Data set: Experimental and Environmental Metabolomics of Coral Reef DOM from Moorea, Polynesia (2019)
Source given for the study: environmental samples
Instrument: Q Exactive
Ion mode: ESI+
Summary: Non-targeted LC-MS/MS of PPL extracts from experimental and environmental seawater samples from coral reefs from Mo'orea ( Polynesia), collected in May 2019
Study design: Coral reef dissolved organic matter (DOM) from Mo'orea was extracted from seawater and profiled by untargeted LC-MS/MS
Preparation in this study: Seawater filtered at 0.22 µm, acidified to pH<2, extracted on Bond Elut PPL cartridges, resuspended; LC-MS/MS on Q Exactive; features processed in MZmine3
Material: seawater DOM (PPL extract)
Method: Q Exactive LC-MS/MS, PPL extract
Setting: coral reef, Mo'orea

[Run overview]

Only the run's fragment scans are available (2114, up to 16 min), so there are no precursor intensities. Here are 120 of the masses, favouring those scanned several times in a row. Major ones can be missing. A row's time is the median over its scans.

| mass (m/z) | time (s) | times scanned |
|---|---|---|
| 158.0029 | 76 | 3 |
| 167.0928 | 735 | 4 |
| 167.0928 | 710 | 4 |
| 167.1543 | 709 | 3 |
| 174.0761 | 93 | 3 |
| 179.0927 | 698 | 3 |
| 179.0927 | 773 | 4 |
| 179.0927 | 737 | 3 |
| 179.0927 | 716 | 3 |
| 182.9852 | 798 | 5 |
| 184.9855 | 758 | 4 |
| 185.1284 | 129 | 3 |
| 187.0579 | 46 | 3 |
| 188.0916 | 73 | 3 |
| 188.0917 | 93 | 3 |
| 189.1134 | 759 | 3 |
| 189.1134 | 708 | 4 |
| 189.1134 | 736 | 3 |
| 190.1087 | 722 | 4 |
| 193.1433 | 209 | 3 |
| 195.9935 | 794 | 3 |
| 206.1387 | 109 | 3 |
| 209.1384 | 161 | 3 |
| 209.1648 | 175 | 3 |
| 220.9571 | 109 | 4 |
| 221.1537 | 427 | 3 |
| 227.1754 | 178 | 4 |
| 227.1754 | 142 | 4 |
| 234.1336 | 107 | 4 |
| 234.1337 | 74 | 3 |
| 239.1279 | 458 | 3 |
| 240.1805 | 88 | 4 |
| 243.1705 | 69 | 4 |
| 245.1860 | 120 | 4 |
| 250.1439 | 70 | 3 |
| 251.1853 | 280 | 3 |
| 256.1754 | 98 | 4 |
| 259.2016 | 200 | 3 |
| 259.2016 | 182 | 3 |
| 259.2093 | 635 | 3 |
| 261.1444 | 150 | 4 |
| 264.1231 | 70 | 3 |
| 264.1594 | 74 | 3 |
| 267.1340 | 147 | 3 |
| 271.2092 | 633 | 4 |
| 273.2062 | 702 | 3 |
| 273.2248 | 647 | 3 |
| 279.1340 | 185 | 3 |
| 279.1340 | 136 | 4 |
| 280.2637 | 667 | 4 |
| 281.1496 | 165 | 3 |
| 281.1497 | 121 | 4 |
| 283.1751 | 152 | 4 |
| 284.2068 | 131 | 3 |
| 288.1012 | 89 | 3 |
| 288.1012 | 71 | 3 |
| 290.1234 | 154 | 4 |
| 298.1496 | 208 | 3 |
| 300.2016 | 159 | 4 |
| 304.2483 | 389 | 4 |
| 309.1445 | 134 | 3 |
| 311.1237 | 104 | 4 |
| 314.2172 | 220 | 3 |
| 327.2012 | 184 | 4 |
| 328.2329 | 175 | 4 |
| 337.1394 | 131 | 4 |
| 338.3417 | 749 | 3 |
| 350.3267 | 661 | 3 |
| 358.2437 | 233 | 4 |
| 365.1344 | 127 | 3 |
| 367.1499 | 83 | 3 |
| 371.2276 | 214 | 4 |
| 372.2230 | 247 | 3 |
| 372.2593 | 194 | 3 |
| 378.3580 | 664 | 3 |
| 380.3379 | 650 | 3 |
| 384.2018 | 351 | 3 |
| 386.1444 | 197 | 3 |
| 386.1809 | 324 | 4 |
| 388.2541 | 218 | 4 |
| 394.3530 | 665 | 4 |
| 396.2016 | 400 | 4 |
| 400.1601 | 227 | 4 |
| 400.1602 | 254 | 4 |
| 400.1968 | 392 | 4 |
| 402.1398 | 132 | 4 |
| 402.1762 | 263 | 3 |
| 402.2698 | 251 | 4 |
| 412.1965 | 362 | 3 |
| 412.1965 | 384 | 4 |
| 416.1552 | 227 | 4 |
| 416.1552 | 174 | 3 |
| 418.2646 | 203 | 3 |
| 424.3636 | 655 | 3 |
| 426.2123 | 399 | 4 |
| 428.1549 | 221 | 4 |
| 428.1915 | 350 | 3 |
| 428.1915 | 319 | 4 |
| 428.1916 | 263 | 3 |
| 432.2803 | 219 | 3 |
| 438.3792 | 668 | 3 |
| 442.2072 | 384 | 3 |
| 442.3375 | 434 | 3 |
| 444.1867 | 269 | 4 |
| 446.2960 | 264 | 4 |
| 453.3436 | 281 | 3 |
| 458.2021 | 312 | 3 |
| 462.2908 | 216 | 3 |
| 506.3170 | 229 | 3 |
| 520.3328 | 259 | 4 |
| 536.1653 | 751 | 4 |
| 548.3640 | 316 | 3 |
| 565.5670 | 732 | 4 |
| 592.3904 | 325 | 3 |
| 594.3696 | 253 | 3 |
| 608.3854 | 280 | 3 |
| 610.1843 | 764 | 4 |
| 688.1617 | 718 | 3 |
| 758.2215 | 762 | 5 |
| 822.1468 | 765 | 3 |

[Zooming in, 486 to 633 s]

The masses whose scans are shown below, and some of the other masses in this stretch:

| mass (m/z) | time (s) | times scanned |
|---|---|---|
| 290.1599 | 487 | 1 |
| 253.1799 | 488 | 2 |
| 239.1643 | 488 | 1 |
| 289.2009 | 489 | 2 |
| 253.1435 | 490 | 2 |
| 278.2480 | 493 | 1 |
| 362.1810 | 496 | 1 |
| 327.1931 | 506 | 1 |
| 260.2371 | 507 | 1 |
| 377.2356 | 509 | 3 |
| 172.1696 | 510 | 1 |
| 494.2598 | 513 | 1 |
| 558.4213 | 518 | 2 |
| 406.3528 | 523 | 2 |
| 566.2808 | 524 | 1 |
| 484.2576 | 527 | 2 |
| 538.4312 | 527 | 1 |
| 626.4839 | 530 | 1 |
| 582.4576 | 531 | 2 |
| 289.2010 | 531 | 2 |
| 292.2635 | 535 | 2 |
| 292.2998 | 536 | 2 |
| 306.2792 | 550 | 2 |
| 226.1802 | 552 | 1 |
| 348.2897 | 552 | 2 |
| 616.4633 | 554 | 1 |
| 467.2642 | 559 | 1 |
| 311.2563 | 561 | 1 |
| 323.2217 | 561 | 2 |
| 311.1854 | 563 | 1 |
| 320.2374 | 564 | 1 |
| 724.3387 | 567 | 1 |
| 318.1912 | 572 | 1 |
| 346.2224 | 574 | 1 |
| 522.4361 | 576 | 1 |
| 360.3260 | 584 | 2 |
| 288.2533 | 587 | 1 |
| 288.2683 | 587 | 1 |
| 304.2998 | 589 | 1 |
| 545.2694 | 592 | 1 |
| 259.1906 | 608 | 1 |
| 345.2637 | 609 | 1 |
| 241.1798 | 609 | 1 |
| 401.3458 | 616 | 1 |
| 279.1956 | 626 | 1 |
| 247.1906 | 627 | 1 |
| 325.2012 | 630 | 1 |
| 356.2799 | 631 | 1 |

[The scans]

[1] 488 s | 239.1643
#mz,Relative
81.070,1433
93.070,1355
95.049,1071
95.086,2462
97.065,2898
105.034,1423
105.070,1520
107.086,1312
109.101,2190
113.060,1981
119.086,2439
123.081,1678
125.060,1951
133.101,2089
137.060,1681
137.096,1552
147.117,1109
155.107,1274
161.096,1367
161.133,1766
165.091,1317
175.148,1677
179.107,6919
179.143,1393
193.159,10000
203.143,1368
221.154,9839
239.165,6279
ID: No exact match. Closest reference: 2-(6-hydroxy-6-methyloctyl)-2H-furan-5-one, CCC(C)(O)CCCCCC1C=CC(=O)O1 ([M+H-H2O]+ 209.1536), shifted by +30.0106 (+CH2O). That gives C14H23O3+. The link is tentative.
Assigned peaks: 239.165 C14H23O3+ (precursor) | 221.154 C14H21O2+ (loss of H2O) | 203.143 C14H19O+ (loss of 2 H2O) | 193.159 C13H21O+ (loss of CH2O2) | 179.143 C12H19O+ (loss of C2H4O2) | 179.107 C11H15O2+ (loss of C3H8O) | 165.091 C10H13O2+ (loss of C4H10O) | 161.096 C11H13O+ | 147.117 C11H15+ (loss of C3H8O3) | 137.096 C9H13O+ | 137.060 C8H9O2+ | 133.101 C10H13+ | 125.060 C7H9O2+ | 123.081 C8H11O+ | 119.086 C9H11+ | 113.060 C6H9O2+ | 109.101 C8H13+ | 107.086 C8H11+ | 105.070 C8H9+ | 97.065 C6H9O+ | 95.086 C7H11+ | 95.049 C6H7O+ | 93.070 C7H9+ | 81.070 C6H9+

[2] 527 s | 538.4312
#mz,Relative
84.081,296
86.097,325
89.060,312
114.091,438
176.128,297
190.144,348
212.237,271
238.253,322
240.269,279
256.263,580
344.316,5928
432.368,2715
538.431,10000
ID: C28H60NO8+; most likely C28H59NO8 as [M+H]+. No structure assigned.
Assigned peaks: 538.431 C28H60NO8+ (precursor) | 432.368 C24H50NO5+ | 344.316 C20H42NO3+ | 256.263 C16H34NO+ | 240.269 C16H34N+ | 238.253 C16H32N+ | 212.237 C14H30N+ | 190.144 C9H20NO3+ | 176.128 C8H18NO3+ | 114.091 C6H12NO+ | 86.097 C5H12N+ | 84.081 C5H10N+
Structure candidates for C28H59NO8 [M+H]+, most likely first: CCCCCCCCCCCCN(CCOCCOCCOCCO)CCOCCOCCOCCO, p=0.17 | CCCCCCCCCCCCN(CCOCCOCCO)CCOCCOCCOCCOCCO (in silico), p=0.15 | other, p=0.68

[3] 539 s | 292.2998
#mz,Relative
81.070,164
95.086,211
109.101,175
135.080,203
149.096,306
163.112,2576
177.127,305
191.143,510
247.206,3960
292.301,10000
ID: Small ions: 95.086 C7H11+. Formula: undetermined. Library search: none.

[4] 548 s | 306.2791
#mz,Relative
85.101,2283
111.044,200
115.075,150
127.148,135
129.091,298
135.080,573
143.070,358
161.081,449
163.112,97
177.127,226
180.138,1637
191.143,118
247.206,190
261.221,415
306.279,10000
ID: C20H36NO+; most likely C20H35NO as [M+H]+. No structure assigned. Likely class: Benzene and substituted derivatives.
Assigned peaks: 306.279 C20H36NO+ (precursor) | 261.221 C18H29O+ (loss of C2H7N) | 247.206 C17H27O+ (loss of C3H9N) | 191.143 C13H19O+ | 180.138 C11H18NO+ | 177.127 C12H17O+ | 163.112 C11H15O+ | 135.080 C9H11O+ | 127.148 C9H19+ | 85.101 C6H13+

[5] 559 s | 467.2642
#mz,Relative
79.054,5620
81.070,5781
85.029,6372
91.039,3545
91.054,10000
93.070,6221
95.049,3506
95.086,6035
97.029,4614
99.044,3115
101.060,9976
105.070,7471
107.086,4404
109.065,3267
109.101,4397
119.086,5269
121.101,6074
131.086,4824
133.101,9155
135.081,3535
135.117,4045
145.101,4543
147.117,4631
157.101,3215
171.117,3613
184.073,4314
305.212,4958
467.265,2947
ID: Losses from the precursor: C6H10O5 to 305.212. Small ions: 171.117 C13H15+, 157.101 C12H13+, 147.117 C11H15+, 145.101 C11H13+, 135.117 C10H15+, 135.081 C9H11O+, 133.101 C10H13+, 131.086 C10H11+, 121.101 C9H13+, 119.086 C9H11+, 109.101 C8H13+, 109.065 C7H9O+, 107.086 C8H11+, 105.070 C8H9+, 101.060 C5H9O2+, 99.044 C5H7O2+, 97.029 C5H5O2+, 95.086 C7H11+, 95.049 C6H7O+, 93.070 C7H9+, 91.054 C7H7+, 91.039 C3H7O3+, 85.029 C4H5O2+, 81.070 C6H9+, 79.054 C6H7+. Formula: undetermined. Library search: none.

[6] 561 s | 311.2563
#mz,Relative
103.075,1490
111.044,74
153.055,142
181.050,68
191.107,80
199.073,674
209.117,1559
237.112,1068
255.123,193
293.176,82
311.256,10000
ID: Small ions: 103.075 C5H11O2+. Formula: undetermined. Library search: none.

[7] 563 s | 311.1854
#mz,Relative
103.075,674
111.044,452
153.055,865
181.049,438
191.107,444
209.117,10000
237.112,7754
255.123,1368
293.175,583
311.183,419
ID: C17H27O5+; most likely C17H26O5 as [M+H]+. No structure assigned.
Assigned peaks: 311.183 C17H27O5+ (precursor) | 293.175 C17H25O4+ (loss of H2O) | 255.123 C13H19O5+ (loss of C4H8) | 237.112 C13H17O4+ (loss of C4H10O) | 209.117 C12H17O3+ | 191.107 C12H15O2+ | 181.049 C9H9O4+ | 153.055 C8H9O3+ | 111.044 C6H7O2+ | 103.075 C5H11O2+

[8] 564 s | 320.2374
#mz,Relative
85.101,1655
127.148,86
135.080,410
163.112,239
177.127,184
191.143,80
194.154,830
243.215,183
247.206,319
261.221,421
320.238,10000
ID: Small ions: 127.148 C9H19+, 85.101 C6H13+. Formula: undetermined. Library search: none.

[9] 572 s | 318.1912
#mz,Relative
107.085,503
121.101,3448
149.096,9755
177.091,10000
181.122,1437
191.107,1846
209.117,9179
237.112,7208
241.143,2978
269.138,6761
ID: C15H28NO6+; most likely C15H24O6 as [M+NH4]+. No structure assigned.
Assigned peaks: 269.138 C14H21O5+ | 241.143 C13H21O4+ (loss of C2H7NO2) | 237.112 C13H17O4+ | 209.117 C12H17O3+ | 191.107 C12H15O2+ | 181.122 C11H17O2+ | 149.096 C10H13O+ | 121.101 C9H13+ | 107.085 C8H11+

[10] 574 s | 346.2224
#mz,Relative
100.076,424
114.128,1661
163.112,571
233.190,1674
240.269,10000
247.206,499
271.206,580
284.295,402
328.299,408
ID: Tentative composition C17H32NO6+. A better scan would help confirm this.

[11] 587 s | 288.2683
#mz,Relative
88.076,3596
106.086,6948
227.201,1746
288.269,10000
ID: Small ions: 88.076 C4H10NO+. Formula: undetermined. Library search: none.

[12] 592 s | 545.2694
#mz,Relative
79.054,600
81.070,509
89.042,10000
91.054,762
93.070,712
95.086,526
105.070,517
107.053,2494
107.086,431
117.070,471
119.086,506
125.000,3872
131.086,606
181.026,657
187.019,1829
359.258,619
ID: Small ions: 131.086 C10H11+, 119.086 C9H11+, 105.070 C8H9+, 95.086 C7H11+, 93.070 C7H9+, 91.054 C7H7+, 81.070 C6H9+, 79.054 C6H7+. Candidate ion formulas, none certain: C27H46O7PS+ 0.09. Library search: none.

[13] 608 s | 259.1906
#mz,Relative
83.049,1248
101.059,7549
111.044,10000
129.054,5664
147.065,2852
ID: Likely Mono(2-ethylhexyl) adipate, CCCCC(CC)COC(=O)CCCCC(=O)O or a close isomer (C14H26O4, [M+H]+). Likely class: Fatty Acyls.
Assigned peaks: 147.065 C6H11O4+ | 129.054 C6H9O3+ | 111.044 C6H7O2+ | 101.059 C5H9O2+ | 83.049 C5H7O+
Structure candidates for C14H26O4 [M+H]+, most likely first: Mono(2-ethylhexyl) adipate, CCCCC(CC)COC(=O)CCCCC(=O)O, p=0.20 | Diisobutyl adipate, CC(C)COC(=O)CCCCC(=O)OCC(C)C, p=0.04 | other, p=0.76

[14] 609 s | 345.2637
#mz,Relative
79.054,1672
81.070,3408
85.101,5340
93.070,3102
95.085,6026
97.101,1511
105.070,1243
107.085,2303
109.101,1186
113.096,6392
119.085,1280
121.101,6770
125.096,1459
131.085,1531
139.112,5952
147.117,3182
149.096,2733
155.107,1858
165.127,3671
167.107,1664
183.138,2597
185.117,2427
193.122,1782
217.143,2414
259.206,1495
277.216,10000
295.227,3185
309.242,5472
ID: A weak lead: FA 18:1;O3 methyl ester, C19H36O5, [M+H]+.
Assigned peaks: 309.242 C19H33O3+ (loss of 2 H2O) | 295.227 C18H31O3+ | 277.216 C18H29O2+ | 259.206 C18H27O+ | 217.143 C11H21O4+ | 185.117 C10H17O3+ | 183.138 C11H19O2+ | 167.107 C10H15O2+ | 165.127 C11H17O+ | 155.107 C9H15O2+ | 149.096 C10H13O+ | 147.117 C11H15+ | 139.112 C9H15O+ | 131.085 C10H11+ | 125.096 C8H13O+ | 121.101 C9H13+ | 119.085 C9H11+ | 113.096 C7H13O+ | 109.101 C8H13+ | 107.085 C8H11+ | 105.070 C8H9+ | 97.101 C7H13+ | 95.085 C7H11+ | 93.070 C7H9+ | 85.101 C6H13+ | 81.070 C6H9+ | 79.054 C6H7+

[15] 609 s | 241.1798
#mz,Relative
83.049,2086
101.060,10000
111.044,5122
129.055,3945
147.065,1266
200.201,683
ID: [M+H-H2O]+ of C14H26O4; best candidate, uncertain: dibutyladipate, CCCCOC(=O)CCCCC(=O)OCCCC.
Assigned peaks: 129.055 C6H9O3+ | 111.044 C6H7O2+ | 101.060 C5H9O2+ | 83.049 C5H7O+
Structure candidates for C14H26O4 [M+H-H2O]+, most likely first: dibutyladipate, CCCCOC(=O)CCCCC(=O)OCCCC, p=0.52 | Diisobutyl adipate, CC(C)COC(=O)CCCCC(=O)OCC(C)C, p=0.10 | 6-octoxy-6-oxohexanoic acid, CCCCCCCCOC(=O)CCCCC(=O)O, p=0.05 | Mono(2-ethylhexyl) adipate, CCCCC(CC)COC(=O)CCCCC(=O)O, p=0.05 | other, p=0.28

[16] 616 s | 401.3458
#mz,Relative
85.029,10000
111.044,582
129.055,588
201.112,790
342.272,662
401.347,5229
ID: Small ions: 129.055 C6H9O3+, 111.044 C6H7O2+, 85.029 C4H5O2+. Formula: undetermined. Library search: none.

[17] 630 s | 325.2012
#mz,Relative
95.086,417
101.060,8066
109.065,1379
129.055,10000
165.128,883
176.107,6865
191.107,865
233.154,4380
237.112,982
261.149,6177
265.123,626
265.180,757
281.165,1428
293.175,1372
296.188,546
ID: C18H29O5+; most likely C18H28O5 as [M+H]+. No structure assigned. A better scan would help confirm this.
Assigned peaks: 293.175 C17H25O4+ (loss of CH4O) | 265.180 C16H25O3+ (loss of C2H4O2) | 261.149 C16H21O3+ | 237.112 C13H17O4+ (loss of C5H12O) | 233.154 C15H21O2+ (loss of C3H8O3) | 191.107 C12H15O2+ | 165.128 C11H17O+ | 129.055 C6H9O3+ | 109.065 C7H9O+ | 101.060 C5H9O2+ | 95.086 C7H11+

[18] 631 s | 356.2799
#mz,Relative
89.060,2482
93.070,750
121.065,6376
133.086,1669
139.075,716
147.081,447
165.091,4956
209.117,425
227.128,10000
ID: [M+NH4]+ of C20H34O4; best candidate, uncertain: CC(C)(C)CC(C)(C)c1ccc(OCCOCCOCCO)cc1. Likely class: Benzene and substituted derivatives.
Assigned peaks: 227.128 C12H19O4+ | 165.091 C10H13O2+ | 147.081 C10H11O+ | 139.075 C8H11O2+ | 121.065 C8H9O+ | 93.070 C7H9+
Structure candidates for C20H34O4 [M+NH4]+, most likely first: CC(C)(C)CC(C)(C)c1ccc(OCCOCCOCCO)cc1, p=0.63 | CCCCCC(C)(C)c1ccc(OCCOCCOCCO)cc1, p=0.06 | other, p=0.31

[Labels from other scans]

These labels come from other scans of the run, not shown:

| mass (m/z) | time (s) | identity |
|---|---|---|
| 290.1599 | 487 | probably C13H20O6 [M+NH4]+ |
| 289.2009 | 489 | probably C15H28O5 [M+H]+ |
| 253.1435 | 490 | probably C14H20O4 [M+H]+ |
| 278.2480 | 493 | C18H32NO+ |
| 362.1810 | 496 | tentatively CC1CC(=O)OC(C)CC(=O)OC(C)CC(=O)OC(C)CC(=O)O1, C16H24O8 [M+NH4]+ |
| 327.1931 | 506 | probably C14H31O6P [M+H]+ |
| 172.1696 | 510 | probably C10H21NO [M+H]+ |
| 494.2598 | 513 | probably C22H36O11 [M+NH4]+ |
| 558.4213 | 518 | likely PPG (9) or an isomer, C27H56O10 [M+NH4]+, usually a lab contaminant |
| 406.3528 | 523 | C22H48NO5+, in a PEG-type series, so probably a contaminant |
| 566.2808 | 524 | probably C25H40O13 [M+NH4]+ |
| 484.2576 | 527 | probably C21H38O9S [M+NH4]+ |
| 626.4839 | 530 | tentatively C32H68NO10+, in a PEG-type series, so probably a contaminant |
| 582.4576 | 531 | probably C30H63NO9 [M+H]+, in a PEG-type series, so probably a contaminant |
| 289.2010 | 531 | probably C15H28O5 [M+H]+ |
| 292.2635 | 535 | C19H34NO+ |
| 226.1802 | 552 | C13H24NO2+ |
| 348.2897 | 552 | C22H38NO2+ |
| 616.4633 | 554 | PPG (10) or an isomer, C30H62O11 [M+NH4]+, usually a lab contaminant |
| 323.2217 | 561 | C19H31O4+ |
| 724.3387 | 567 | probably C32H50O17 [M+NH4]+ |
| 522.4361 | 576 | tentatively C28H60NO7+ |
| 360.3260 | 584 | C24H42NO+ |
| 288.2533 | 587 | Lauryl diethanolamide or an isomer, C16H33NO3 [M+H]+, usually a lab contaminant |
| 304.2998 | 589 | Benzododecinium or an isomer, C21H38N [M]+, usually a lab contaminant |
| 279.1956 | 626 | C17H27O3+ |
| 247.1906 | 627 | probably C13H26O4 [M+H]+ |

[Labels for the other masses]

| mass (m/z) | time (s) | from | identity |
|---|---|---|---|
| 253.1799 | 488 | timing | probably [M+H-2H2O]+ of the molecule that gives 289.2009 (C15H28O5) |
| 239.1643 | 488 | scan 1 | C14H23O3+ |
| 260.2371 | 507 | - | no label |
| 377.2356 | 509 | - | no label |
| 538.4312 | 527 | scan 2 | probably C28H59NO8 [M+H]+, in a PEG-type series, so probably a contaminant |
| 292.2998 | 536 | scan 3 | no label |
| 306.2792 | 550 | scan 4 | probably C20H35NO [M+H]+ |
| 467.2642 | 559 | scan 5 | no label |
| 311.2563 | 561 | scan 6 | no label |
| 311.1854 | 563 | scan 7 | probably C17H26O5 [M+H]+ |
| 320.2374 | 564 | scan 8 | no label |
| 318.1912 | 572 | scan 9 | probably C15H24O6 [M+NH4]+ |
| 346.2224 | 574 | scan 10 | tentatively C17H32NO6+ |
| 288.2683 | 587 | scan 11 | no label |
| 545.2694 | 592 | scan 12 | no label |
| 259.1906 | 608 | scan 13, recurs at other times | likely Mono(2-ethylhexyl) adipate or an isomer, C14H26O4 [M+H]+, usually a lab contaminant (perhaps background, or a peak's tail) |
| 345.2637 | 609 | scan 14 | tentatively FA 18:1;O3 methyl ester, C19H36O5 [M+H]+ |
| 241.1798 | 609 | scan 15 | tentatively dibutyladipate, C14H26O4 [M+H-H2O]+, usually a lab contaminant |
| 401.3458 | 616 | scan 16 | no label |
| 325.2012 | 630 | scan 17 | probably C18H28O5 [M+H]+ |
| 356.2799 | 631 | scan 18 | tentatively CC(C)(C)CC(C)(C)c1ccc(OCCOCCOCCO)cc1, C20H34O4 [M+NH4]+, usually a lab contaminant |

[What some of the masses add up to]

- At 489 s, 2 masses probably come from one molecule, C15H28O5: 289.2009 [M+H]+ and 253.1799 [M+H-2H2O]+.